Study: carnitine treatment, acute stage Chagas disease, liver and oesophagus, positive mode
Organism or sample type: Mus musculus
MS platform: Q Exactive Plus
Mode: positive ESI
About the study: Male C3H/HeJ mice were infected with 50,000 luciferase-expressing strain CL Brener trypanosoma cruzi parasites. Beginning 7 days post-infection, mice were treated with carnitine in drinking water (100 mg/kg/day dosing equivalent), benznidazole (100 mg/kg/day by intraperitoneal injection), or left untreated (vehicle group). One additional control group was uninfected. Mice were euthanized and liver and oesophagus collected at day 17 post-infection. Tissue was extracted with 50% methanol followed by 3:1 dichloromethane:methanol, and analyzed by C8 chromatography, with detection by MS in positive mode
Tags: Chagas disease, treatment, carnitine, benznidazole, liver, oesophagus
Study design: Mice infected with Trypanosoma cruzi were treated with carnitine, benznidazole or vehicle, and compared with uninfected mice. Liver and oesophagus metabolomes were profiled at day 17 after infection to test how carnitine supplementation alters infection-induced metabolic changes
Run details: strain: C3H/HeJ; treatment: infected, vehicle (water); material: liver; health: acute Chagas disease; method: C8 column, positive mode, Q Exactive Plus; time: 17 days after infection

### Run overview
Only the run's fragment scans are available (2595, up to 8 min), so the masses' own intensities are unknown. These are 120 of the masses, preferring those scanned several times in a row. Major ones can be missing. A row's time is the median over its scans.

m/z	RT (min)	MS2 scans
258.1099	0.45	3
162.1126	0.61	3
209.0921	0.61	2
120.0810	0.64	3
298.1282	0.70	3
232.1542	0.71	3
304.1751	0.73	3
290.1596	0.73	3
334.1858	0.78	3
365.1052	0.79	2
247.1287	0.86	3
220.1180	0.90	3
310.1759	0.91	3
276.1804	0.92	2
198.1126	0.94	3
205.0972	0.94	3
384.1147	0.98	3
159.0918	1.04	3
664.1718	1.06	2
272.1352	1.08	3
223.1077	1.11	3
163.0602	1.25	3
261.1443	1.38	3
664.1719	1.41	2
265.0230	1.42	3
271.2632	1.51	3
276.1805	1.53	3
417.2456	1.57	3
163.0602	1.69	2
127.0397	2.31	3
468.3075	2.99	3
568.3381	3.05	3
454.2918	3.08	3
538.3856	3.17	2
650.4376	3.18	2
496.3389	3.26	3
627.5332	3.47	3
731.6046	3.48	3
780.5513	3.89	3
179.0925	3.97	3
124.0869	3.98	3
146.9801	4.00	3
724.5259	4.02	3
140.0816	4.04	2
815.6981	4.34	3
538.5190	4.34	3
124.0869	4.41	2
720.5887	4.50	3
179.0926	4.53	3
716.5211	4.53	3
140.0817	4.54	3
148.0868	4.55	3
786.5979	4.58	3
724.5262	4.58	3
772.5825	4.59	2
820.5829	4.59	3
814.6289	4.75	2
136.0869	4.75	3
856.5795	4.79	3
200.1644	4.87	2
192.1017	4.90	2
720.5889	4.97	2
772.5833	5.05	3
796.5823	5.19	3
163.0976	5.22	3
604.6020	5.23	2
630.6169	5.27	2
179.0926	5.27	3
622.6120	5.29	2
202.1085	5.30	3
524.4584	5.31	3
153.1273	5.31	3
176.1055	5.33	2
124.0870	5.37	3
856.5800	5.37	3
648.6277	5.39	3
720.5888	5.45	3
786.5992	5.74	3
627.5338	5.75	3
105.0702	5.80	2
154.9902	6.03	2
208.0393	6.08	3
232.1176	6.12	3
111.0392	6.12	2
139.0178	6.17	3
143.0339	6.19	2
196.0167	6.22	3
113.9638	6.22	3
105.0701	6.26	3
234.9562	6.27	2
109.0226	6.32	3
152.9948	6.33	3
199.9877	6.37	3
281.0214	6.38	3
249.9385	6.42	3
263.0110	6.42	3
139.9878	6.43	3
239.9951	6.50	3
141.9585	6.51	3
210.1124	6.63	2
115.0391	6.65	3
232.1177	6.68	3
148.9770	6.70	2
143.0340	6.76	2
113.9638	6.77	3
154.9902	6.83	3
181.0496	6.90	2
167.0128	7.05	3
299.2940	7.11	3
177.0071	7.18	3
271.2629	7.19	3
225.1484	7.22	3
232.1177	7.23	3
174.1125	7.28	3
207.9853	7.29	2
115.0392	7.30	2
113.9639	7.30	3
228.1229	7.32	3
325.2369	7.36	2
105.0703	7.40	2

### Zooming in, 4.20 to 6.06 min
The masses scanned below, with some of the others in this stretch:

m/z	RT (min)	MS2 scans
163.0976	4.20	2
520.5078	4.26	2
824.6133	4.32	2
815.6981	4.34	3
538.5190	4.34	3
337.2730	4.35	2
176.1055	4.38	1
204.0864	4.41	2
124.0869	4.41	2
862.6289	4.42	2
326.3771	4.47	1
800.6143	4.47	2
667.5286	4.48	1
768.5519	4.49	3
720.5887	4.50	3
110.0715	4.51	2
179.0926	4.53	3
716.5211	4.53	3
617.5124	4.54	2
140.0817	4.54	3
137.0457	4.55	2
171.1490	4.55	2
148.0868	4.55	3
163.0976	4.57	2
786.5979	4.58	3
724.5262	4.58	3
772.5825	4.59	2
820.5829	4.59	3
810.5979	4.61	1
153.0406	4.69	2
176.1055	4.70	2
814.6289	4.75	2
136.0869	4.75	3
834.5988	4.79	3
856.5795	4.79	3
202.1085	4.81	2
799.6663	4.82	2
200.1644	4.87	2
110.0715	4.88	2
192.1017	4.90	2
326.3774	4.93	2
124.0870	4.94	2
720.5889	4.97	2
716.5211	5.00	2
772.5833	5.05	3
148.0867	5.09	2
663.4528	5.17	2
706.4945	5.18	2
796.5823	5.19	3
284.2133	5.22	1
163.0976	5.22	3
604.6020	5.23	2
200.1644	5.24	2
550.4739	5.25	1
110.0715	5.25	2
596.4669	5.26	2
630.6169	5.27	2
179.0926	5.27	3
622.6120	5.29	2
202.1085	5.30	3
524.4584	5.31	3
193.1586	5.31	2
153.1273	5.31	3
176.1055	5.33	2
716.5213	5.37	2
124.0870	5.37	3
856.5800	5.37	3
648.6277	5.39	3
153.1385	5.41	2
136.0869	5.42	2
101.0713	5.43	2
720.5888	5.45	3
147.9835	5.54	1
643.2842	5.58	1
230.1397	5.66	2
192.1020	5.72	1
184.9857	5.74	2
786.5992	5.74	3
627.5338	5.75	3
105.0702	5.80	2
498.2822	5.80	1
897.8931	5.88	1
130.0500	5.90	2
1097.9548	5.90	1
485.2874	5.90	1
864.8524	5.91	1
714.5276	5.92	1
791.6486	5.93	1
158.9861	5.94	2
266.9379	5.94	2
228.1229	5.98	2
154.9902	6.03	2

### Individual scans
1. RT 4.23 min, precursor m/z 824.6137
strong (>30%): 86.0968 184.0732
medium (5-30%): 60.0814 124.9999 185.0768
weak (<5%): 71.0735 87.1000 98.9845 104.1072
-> Composition C47H87NO8P+; not identified further. Estimated probability 0.99.
Assigned peaks: 184.0732: C5H15NO4P+; 124.9999: C2H6O4P+; 98.9845: H4O4P+; 86.0968: C5H12N+; 60.0814: C3H10N+

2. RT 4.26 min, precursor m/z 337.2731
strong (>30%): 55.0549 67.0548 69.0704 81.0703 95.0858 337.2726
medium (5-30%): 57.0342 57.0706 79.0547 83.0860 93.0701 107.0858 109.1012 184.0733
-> Composition C21H37O3+; not identified further. Estimated probability 1.00.
Assigned peaks: 337.2726: C21H37O3+ precursor; 109.1012: C8H13+; 107.0858: C8H11+; 95.0858: C7H11+; 93.0701: C7H9+; 83.0860: C6H11+; 81.0703: C6H9+; 79.0547: C6H7+; 69.0704: C5H9+; 67.0548: C5H7+; 57.0706: C4H9+; 57.0342: C3H5O+; 55.0549: C4H7+

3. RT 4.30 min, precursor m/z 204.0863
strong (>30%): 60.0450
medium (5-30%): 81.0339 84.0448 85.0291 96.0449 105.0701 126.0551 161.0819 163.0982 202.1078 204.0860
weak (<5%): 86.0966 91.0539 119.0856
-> Composition C8H14NO5+; not identified further. Estimated probability 0.97.
Assigned peaks: 204.0860: C8H14NO5+ precursor; 161.0819: C7H13O4+ loss of HNCO; 126.0551: C6H8NO2+ loss of C2H6O3; 96.0449: C5H6NO+; 85.0291: C4H5O2+; 84.0448: C4H6NO+; 81.0339: C5H5O+; 60.0450: C2H6NO+
Chance of each structure for C8H15NO6 [M+H-H2O]+: N-Acetyl-glucopyranosylamine, CC(=O)NC1OC(CO)C(O)C(O)C1O 0.16; other 0.84

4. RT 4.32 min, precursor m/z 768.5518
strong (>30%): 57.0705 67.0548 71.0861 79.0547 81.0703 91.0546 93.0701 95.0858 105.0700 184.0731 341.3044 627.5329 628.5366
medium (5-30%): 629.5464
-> Composition C43H79NO8P+; not identified further. Estimated probability 0.98.
Assigned peaks: 627.5329: C41H71O4+; 341.3044: C21H41O3+; 184.0731: C5H15NO4P+; 105.0700: C8H9+; 95.0858: C7H11+; 93.0701: C7H9+; 91.0546: C7H7+; 81.0703: C6H9+; 79.0547: C6H7+; 71.0861: C5H11+; 67.0548: C5H7+; 57.0705: C4H9+

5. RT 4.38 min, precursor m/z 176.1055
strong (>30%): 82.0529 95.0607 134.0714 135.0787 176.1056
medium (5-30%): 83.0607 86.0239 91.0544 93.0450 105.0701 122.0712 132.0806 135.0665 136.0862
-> Small ions: 134.0714 C7H8N3+, 132.0806 C9H10N+, 122.0712 C6H8N3+, 105.0701 C8H9+, 91.0544 C7H7+. Commonly read as 91.0544 (benzyl or tropylium), though other structures fit.

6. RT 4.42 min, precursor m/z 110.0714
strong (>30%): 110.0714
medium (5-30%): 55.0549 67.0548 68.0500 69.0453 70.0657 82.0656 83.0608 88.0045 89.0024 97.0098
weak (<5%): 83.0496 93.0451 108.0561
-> Composition C5H8N3+; not identified further.

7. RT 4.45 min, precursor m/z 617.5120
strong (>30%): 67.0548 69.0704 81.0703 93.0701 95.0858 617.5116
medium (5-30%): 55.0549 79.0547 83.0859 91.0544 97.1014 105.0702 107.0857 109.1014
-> Ion formula probably C39H69O5+.
Assigned peaks: 617.5116: C39H69O5+ precursor; 109.1014: C8H13+; 107.0857: C8H11+; 105.0702: C8H9+; 97.1014: C7H13+; 95.0858: C7H11+; 93.0701: C7H9+; 91.0544: C7H7+; 83.0859: C6H11+; 81.0703: C6H9+; 79.0547: C6H7+; 69.0704: C5H9+; 67.0548: C5H7+; 55.0549: C4H7+

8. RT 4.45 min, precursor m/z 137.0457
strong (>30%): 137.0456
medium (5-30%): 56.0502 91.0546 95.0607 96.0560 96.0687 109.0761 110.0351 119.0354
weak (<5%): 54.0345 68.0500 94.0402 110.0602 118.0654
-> Likely formula C5H4N4O ([M+H]+, ion C5H5N4O+).

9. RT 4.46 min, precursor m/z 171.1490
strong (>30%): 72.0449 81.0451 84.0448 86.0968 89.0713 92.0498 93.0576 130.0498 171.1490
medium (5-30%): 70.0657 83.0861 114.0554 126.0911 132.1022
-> Ion formula probably C9H19N2O+. Estimated probability 0.57.
Assigned peaks: 171.1490: C9H19N2O+ precursor; 126.0911: C7H12NO+ loss of C2H7N; 93.0576: C6H7N+•; 92.0498: C6H6N+; 89.0713: C3H9N2O+ loss of C6H10; 86.0968: C5H12N+ loss of C4H7NO; 84.0448: C4H6NO+ loss of C5H13N; 83.0861: C6H11+ loss of C3H8N2O; 81.0451: C4H5N2+; 72.0449: C3H6NO+ loss of C6H13N; 70.0657: C4H8N+

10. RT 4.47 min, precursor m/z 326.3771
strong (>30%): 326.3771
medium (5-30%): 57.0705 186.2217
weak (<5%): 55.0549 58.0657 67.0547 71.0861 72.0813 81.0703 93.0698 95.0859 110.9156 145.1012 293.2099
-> [M]+ of C22H48N; probably Didecyl-dimethylammonium, CCCCCCCCCC[N+](C)(C)CCCCCCCCCC or a near isomer. Estimated probability 0.89. Class: Organonitrogen compounds.
Assigned peaks: 326.3771: C22H48N+ precursor; 186.2217: C12H28N+; 72.0813: C4H10N+; 71.0861: C5H11+; 58.0657: C3H8N+; 57.0705: C4H9+; 55.0549: C4H7+

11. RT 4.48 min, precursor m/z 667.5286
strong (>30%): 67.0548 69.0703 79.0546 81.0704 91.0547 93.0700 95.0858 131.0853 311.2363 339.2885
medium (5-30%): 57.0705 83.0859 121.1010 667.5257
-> Ion formula probably C41H72NaO5+. The call may need more than this one scan. Estimated probability 0.62.
Assigned peaks: 667.5257: C41H72NaO5+ precursor; 131.0853: C10H11+; 121.1010: C9H13+; 95.0858: C7H11+; 93.0700: C7H9+; 91.0547: C7H7+; 83.0859: C6H11+; 81.0704: C6H9+; 79.0546: C6H7+; 69.0703: C5H9+; 67.0548: C5H7+; 57.0705: C4H9+

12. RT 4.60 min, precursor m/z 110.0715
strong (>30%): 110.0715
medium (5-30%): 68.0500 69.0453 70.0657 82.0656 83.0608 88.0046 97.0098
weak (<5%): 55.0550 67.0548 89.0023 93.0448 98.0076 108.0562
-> Composition C5H8N3+; not identified further. Estimated probability 0.99.
Assigned peaks: 110.0715: C5H8N3+ precursor; 93.0448: C5H5N2+ loss of NH3; 83.0608: C4H7N2+ loss of HCN; 70.0657: C4H8N+ loss of CN2; 69.0453: C3H5N2+ loss of C2H3N; 68.0500: C4H6N+ loss of CH2N2; 55.0550: C4H7+ loss of CHN3

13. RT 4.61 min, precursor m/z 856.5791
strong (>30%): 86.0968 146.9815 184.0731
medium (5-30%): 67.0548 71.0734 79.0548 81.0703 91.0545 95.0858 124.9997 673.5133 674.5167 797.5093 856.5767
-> Composition C48H84NNaO8P+; not identified further. Another ion of the same compound would help confirm this. Estimated probability 0.93.
Assigned peaks: 856.5767: C48H84NNaO8P+ precursor; 797.5093: C45H75NaO8P+ loss of C3H9N; 146.9815: C2H5NaO4P+; 95.0858: C7H11+; 91.0545: C7H7+; 86.0968: C5H12N+; 81.0703: C6H9+; 79.0548: C6H7+; 67.0548: C5H7+

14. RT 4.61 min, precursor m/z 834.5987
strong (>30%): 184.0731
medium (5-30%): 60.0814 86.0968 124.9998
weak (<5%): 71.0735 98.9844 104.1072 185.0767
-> Level 3: PC 40:6 | C48H84NO8P | [M+H]+.
Assigned peaks: 184.0731: C5H15NO4P+; 124.9998: C2H6O4P+; 86.0968: C5H12N+; 60.0814: C3H10N+

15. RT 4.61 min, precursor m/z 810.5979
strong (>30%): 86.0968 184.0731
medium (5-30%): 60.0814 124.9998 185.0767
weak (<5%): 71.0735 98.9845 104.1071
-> PC 38:4, C46H84NO8P, [M+H]+; phosphatidylcholine by its class-specific fragments. Sum composition; the individual chains are not resolved.
Assigned peaks: 184.0731: C5H15NO4P+; 124.9998: C2H6O4P+; 86.0968: C5H12N+; 60.0814: C3H10N+

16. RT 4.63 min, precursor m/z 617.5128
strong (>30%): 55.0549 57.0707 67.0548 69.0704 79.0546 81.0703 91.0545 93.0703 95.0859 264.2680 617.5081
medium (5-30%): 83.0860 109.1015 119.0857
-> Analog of DG 36:2; mass difference -4.0313, -H4. That gives C39H68O5 ([M+H]+). The formula is firmer than the structure.
Assigned peaks: 617.5081: C39H69O5+ precursor; 119.0857: C9H11+; 109.1015: C8H13+; 95.0859: C7H11+; 93.0703: C7H9+; 91.0545: C7H7+; 83.0860: C6H11+; 81.0703: C6H9+; 79.0546: C6H7+; 69.0704: C5H9+; 67.0548: C5H7+; 57.0707: C4H9+; 55.0549: C4H7+

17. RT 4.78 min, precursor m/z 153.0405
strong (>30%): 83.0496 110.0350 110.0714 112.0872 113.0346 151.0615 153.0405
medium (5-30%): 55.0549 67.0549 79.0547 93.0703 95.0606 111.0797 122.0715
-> Neutral losses: HNCO to 110.0350. Small ions: 110.0350 C4H4N3O+, 83.0496 C5H7O+.

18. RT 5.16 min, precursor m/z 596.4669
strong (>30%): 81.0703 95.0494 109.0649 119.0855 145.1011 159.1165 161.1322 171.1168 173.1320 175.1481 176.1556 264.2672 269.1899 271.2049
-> Small ions: 173.1320 C13H17+, 171.1168 C13H15+, 161.1322 C12H17+, 159.1165 C12H15+, 145.1011 C11H13+, 119.0855 C9H11+, 109.0649 C7H9O+, 95.0494 C6H7O+, 81.0703 C6H9+.

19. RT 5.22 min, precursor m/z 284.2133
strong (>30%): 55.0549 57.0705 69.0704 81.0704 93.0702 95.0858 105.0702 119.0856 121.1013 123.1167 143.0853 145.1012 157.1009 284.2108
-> Small ions: 157.1009 C12H13+, 145.1012 C11H13+, 143.0853 C11H11+, 123.1167 C9H15+, 121.1013 C9H13+, 119.0856 C9H11+, 105.0702 C8H9+, 95.0858 C7H11+, 93.0702 C7H9+, 81.0704 C6H9+, 69.0704 C5H9+, 57.0705 C4H9+, 55.0549 C4H7+.

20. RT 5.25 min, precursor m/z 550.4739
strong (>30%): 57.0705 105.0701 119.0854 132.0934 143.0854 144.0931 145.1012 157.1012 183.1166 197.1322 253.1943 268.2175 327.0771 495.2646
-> Small ions: 157.1012 C12H13+, 145.1012 C11H13+, 143.0854 C11H11+, 119.0854 C9H11+, 105.0701 C8H9+, 57.0705 C4H9+.

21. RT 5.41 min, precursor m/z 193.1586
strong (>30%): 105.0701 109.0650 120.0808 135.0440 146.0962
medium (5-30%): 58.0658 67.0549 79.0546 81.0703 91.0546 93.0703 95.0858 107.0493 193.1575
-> Small ions: 120.0808 C8H10N+, 109.0650 C7H9O+, 107.0493 C7H7O+, 105.0701 C8H9+, 95.0858 C7H11+, 93.0703 C7H9+, 91.0546 C7H7+, 81.0703 C6H9+, 79.0546 C6H7+, 67.0549 C5H7+. Commonly read as 120.0808 (phenylalanine immonium), 91.0546 (benzyl or tropylium), though other structures fit.

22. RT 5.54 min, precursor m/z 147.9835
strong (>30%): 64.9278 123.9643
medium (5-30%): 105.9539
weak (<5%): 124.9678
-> Reads as inorganic or metal-containing ion. Estimated probability 0.80.

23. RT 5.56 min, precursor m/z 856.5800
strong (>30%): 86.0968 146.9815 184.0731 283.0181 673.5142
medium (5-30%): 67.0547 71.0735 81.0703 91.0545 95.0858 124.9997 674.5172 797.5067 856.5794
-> Likely formula C48H84NO8P ([M+Na]+, ion C48H84NNaO8P+). Estimated probability 0.90.
Assigned peaks: 856.5794: C48H84NNaO8P+ precursor; 797.5067: C45H75NaO8P+ loss of C3H9N; 146.9815: C2H5NaO4P+; 95.0858: C7H11+; 91.0545: C7H7+; 86.0968: C5H12N+; 81.0703: C6H9+; 67.0547: C5H7+

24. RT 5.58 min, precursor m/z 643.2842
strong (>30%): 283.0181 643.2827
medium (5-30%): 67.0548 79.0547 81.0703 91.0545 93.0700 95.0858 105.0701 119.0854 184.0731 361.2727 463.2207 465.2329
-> Likely formula C29H49O12P ([M+Na]+, ion C29H49NaO12P+). Estimated probability 0.90. Class: Glycerophospholipids.
Assigned peaks: 643.2827: C29H49NaO12P+ precursor; 463.2207: C23H37NaO6P+; 283.0181: C6H13NaO9P+; 119.0854: C9H11+; 105.0701: C8H9+; 95.0858: C7H11+; 93.0700: C7H9+; 91.0545: C7H7+; 81.0703: C6H9+; 79.0547: C6H7+; 67.0548: C5H7+

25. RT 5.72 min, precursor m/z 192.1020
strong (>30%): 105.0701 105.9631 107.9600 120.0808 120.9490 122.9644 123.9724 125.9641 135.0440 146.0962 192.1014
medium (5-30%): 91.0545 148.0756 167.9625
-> Composition C11H14NO2+; not identified further. A better scan would help confirm this. Estimated probability 0.95.
Assigned peaks: 192.1014: C11H14NO2+ precursor; 148.0756: C9H10NO+ loss of C2H4O; 146.0962: C10H12N+ loss of CH2O2; 135.0440: C8H7O2+ loss of C3H7N; 120.0808: C8H10N+ loss of C3H4O2; 105.0701: C8H9+ loss of C3H5NO2; 91.0545: C7H7+

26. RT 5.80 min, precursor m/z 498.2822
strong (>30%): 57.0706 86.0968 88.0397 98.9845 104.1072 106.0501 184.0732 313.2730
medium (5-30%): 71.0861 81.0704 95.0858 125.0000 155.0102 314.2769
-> Probably LPS 16:0, C22H44NO9P, as [M+H]+. Estimated probability 0.89.
Assigned peaks: 313.2730: C19H37O3+; 184.0732: C5H15NO4P+; 155.0102: C3H8O5P+; 125.0000: C2H6O4P+; 106.0501: C3H8NO3+; 104.1072: C5H14NO+; 98.9845: H4O4P+; 95.0858: C7H11+; 88.0397: C3H6NO2+; 86.0968: C5H12N+; 81.0704: C6H9+; 71.0861: C5H11+; 57.0706: C4H9+

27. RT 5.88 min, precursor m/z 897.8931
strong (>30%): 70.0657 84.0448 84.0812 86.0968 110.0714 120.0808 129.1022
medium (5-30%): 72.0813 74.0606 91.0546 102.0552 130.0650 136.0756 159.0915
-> Small ions: 159.0915 C10H11N2+, 130.0650 C9H8N+, 120.0808 C8H10N+, 110.0714 C5H8N3+, 102.0552 C4H8NO2+, 91.0546 C7H7+, 86.0968 C5H12N+, 84.0812 C5H10N+, 84.0448 C4H6NO+, 74.0606 C3H8NO+, 72.0813 C4H10N+, 70.0657 C4H8N+. Commonly read as 120.0808 (phenylalanine immonium), 110.0714 (histidine immonium), 86.0968 (leucine or isoleucine immonium), though other structures fit.

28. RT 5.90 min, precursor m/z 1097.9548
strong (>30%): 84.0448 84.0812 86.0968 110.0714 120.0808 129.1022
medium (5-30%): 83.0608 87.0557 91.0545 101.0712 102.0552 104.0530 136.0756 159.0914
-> Small ions: 159.0914 C10H11N2+, 120.0808 C8H10N+, 110.0714 C5H8N3+, 102.0552 C4H8NO2+, 101.0712 C4H9N2O+, 91.0545 C7H7+, 87.0557 C3H7N2O+, 86.0968 C5H12N+, 84.0812 C5H10N+, 84.0448 C4H6NO+, 83.0608 C4H7N2+. Commonly read as 120.0808 (phenylalanine immonium), 110.0714 (histidine immonium), 86.0968 (leucine or isoleucine immonium), though other structures fit.

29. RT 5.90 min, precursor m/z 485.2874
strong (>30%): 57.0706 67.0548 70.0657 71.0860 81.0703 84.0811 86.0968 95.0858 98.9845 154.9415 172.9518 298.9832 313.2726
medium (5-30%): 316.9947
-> Small ions: 95.0858 C7H11+, 86.0968 C5H12N+, 84.0811 C5H10N+, 81.0703 C6H9+, 71.0860 C5H11+, 70.0657 C4H8N+, 67.0548 C5H7+, 57.0706 C4H9+. Commonly read as 84.0811 (lysine or pipecolate immonium), 70.0657 (proline immonium), though other structures fit.

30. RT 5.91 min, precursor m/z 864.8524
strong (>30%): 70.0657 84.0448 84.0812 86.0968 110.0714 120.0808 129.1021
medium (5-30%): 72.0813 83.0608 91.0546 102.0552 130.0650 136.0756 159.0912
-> Small ions: 159.0912 C10H11N2+, 130.0650 C9H8N+, 120.0808 C8H10N+, 110.0714 C5H8N3+, 102.0552 C4H8NO2+, 91.0546 C7H7+, 86.0968 C5H12N+, 84.0812 C5H10N+, 84.0448 C4H6NO+, 83.0608 C4H7N2+, 72.0813 C4H10N+, 70.0657 C4H8N+. Commonly read as 120.0808 (phenylalanine immonium), 110.0714 (histidine immonium), 84.0812 (lysine or pipecolate immonium), though other structures fit.

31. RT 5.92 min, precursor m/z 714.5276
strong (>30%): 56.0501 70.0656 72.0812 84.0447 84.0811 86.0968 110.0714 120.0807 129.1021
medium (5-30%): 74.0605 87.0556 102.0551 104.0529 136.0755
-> Small ions: 120.0807 C8H10N+, 110.0714 C5H8N3+, 102.0551 C4H8NO2+, 87.0556 C3H7N2O+, 86.0968 C5H12N+, 84.0811 C5H10N+, 84.0447 C4H6NO+, 74.0605 C3H8NO+, 72.0812 C4H10N+, 70.0656 C4H8N+, 56.0501 C3H6N+. Commonly read as 120.0807 (phenylalanine immonium), 110.0714 (histidine immonium), 86.0968 (leucine or isoleucine immonium), though other structures fit.

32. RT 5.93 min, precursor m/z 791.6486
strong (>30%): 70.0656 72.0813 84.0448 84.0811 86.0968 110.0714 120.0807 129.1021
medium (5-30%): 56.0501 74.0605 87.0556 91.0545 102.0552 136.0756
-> Small ions: 120.0807 C8H10N+, 110.0714 C5H8N3+, 102.0552 C4H8NO2+, 91.0545 C7H7+, 87.0556 C3H7N2O+, 86.0968 C5H12N+, 84.0811 C5H10N+, 84.0448 C4H6NO+, 74.0605 C3H8NO+, 72.0813 C4H10N+, 70.0656 C4H8N+, 56.0501 C3H6N+. Commonly read as 120.0807 (phenylalanine immonium), 110.0714 (histidine immonium), 84.0811 (lysine or pipecolate immonium), though other structures fit.

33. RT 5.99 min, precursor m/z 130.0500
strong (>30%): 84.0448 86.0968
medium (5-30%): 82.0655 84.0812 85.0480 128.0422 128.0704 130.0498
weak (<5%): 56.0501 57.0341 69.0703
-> [M+H]+ of C5H7NO3; probably Pyroglutamic acid, O=C1CCC(C(=O)O)N1 or a near isomer. Estimated probability 0.76.
Assigned peaks: 130.0498: C5H8NO3+ precursor; 84.0448: C4H6NO+ loss of CH2O2; 56.0501: C3H6N+ loss of C2H2O3
Chance of each structure for C5H7NO3 [M+H]+: Pyroglutamic acid, O=C1CCC(C(=O)O)N1 0.20; 4-hydroxy-2,3-dihydro-1H-pyrrole-2-carboxylic acid, O=C(O)C1CC(O)=CN1 0.03; other 0.77

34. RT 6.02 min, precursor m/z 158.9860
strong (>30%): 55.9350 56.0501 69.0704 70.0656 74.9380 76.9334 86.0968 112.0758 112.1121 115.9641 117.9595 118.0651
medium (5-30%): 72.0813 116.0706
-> Reads as inorganic or metal-containing ion. A better scan would help confirm this. Estimated probability 0.78.

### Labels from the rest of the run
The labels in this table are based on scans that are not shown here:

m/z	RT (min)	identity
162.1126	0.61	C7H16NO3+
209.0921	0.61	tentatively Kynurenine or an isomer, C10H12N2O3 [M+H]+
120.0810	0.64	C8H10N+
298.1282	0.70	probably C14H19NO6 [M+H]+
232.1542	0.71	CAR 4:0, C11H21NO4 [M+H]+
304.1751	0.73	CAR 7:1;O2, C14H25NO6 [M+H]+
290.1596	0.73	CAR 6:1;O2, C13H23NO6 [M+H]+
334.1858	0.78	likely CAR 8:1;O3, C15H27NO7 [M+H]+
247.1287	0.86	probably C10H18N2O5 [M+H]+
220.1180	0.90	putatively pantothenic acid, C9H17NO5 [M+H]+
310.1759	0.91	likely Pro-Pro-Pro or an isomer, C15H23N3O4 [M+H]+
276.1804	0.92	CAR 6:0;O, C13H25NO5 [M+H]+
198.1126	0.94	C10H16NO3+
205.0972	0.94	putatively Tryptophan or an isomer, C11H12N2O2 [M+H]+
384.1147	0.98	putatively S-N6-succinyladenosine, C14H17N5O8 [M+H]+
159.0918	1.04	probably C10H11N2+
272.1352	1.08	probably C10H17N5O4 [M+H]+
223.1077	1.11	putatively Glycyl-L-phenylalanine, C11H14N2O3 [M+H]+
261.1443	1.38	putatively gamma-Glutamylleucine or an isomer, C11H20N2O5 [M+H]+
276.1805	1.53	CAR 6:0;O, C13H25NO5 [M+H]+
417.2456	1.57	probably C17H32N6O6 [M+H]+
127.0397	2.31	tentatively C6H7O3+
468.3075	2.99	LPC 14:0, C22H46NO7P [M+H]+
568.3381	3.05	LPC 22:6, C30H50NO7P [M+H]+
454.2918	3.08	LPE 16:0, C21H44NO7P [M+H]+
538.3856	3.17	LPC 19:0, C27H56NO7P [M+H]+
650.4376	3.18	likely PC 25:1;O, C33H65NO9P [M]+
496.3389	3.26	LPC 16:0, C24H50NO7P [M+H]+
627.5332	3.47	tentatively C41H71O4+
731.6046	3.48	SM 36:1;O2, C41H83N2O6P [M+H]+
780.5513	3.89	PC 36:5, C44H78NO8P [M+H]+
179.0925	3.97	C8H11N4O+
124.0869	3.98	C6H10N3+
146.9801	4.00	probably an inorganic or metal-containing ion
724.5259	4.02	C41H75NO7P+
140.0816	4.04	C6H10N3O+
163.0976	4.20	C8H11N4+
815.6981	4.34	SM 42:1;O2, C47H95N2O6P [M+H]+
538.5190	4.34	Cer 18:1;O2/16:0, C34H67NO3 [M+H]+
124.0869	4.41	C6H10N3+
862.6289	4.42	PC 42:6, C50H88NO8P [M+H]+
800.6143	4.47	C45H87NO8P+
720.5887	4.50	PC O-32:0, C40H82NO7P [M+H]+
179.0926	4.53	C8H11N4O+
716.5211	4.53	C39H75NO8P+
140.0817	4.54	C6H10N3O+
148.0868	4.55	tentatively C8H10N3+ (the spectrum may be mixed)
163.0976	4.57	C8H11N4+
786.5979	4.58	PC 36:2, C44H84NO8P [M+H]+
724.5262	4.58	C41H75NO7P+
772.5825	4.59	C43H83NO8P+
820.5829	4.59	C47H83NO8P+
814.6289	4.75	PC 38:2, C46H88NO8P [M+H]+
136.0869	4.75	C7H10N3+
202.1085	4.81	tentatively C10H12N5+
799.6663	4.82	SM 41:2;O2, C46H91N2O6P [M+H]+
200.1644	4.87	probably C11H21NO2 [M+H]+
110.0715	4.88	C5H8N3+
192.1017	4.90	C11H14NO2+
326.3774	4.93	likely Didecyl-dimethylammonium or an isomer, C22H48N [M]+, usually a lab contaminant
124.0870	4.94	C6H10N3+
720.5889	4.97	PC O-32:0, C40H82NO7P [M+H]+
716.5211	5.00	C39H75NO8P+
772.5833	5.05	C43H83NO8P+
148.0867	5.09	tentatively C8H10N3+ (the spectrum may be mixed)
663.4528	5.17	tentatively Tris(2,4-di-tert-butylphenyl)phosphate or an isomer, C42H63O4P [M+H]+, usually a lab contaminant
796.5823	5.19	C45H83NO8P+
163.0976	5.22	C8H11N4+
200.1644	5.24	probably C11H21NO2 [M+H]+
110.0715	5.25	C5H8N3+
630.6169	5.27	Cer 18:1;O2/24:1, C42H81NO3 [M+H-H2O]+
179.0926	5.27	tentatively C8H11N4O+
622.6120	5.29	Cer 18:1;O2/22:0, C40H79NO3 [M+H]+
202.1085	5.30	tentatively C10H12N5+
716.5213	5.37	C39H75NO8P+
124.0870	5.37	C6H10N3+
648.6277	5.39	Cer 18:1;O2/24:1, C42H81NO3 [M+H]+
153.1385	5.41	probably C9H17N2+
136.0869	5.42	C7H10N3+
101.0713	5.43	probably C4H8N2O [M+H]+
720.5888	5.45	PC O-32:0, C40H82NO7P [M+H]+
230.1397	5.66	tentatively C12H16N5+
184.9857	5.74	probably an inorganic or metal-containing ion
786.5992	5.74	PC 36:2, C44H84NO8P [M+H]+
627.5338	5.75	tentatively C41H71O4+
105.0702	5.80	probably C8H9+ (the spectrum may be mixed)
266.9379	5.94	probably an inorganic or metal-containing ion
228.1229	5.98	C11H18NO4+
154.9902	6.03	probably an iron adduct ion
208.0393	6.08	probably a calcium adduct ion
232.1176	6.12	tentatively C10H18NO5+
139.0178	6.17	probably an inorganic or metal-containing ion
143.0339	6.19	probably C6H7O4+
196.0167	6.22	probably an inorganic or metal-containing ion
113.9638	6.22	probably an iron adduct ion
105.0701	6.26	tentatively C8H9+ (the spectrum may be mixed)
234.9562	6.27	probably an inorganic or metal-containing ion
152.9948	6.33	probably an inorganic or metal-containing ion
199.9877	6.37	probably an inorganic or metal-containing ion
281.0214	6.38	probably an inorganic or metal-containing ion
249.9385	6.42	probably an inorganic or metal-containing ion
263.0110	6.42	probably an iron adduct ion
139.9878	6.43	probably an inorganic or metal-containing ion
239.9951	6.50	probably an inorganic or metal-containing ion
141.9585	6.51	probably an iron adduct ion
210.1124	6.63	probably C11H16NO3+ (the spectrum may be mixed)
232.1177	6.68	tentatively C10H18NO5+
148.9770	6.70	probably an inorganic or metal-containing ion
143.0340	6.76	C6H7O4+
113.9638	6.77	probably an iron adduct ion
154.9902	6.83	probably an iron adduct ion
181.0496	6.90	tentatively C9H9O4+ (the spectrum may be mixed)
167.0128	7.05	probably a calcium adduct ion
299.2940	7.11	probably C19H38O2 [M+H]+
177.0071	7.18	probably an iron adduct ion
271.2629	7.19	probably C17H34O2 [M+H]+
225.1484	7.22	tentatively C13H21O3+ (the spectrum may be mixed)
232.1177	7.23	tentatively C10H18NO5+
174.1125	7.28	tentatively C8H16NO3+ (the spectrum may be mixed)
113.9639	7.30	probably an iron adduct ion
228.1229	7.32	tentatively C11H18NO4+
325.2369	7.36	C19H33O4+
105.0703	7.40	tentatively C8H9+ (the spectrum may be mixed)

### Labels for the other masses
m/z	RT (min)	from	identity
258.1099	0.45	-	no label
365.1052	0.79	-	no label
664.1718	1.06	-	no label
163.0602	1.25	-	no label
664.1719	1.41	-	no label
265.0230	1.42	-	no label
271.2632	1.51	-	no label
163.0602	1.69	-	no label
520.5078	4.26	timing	probably [M+H-H2O]+ of the molecule that gives 538.5190 (Cer 18:1;O2/16:0)
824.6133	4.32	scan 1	C47H87NO8P+
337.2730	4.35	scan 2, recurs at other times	C21H37O3+ (perhaps background, or a peak's tail)
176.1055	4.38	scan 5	no label
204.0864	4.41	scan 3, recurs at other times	C8H14NO5+ (perhaps background, or a peak's tail)
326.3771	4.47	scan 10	likely Didecyl-dimethylammonium or an isomer, C22H48N [M]+, usually a lab contaminant
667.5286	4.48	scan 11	tentatively C41H72NaO5+
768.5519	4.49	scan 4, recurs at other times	C43H79NO8P+ (perhaps background, or a peak's tail)
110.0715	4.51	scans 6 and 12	probably C5H8N3+
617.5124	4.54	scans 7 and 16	probably C39H68O5 [M+H]+
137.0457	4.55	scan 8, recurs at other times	probably C5H4N4O [M+H]+ (perhaps background, or a peak's tail)
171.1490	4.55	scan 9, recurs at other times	tentatively C9H19N2O+ (perhaps background, or a peak's tail)
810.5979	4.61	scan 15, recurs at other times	PC 38:4, C46H84NO8P [M+H]+ (perhaps background, or a peak's tail)
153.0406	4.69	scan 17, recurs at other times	no label (perhaps background, or a peak's tail)
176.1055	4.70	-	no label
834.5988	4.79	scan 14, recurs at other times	PC 40:6, C48H84NO8P [M+H]+ (perhaps background, or a peak's tail)
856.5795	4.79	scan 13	probably C48H84NNaO8P+
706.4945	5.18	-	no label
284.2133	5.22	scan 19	no label
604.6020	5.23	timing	probably [M+H-H2O]+ of the molecule that gives 622.6120 (Cer 18:1;O2/22:0)
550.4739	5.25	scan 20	no label
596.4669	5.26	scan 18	no label
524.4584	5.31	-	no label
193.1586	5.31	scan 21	no label
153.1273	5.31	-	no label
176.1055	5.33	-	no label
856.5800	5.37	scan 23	probably C48H84NO8P [M+Na]+
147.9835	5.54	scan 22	probably an inorganic or metal-containing ion
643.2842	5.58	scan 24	probably C29H49O12P [M+Na]+
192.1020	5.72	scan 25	probably C11H14NO2+
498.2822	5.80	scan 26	likely LPS 16:0, C22H44NO9P [M+H]+
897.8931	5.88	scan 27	no label
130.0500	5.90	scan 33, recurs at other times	likely Pyroglutamic acid or an isomer, C5H7NO3 [M+H]+ (perhaps background, or a peak's tail)
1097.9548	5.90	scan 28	no label
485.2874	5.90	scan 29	no label
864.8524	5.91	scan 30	no label
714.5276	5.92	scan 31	no label
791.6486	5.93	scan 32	no label
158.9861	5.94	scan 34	probably an inorganic or metal-containing ion
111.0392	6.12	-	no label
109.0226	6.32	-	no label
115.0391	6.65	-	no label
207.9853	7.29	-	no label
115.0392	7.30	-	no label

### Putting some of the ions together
- At 4.34 min, 2 masses probably come from one molecule, Cer 18:1;O2/16:0 (C34H67NO3): 538.5190 [M+H]+ and 520.5078 [M+H-H2O]+.
- At 5.29 min, 2 masses probably come from one molecule, Cer 18:1;O2/22:0 (C40H79NO3): 622.6120 [M+H]+ and 604.6020 [M+H-H2O]+.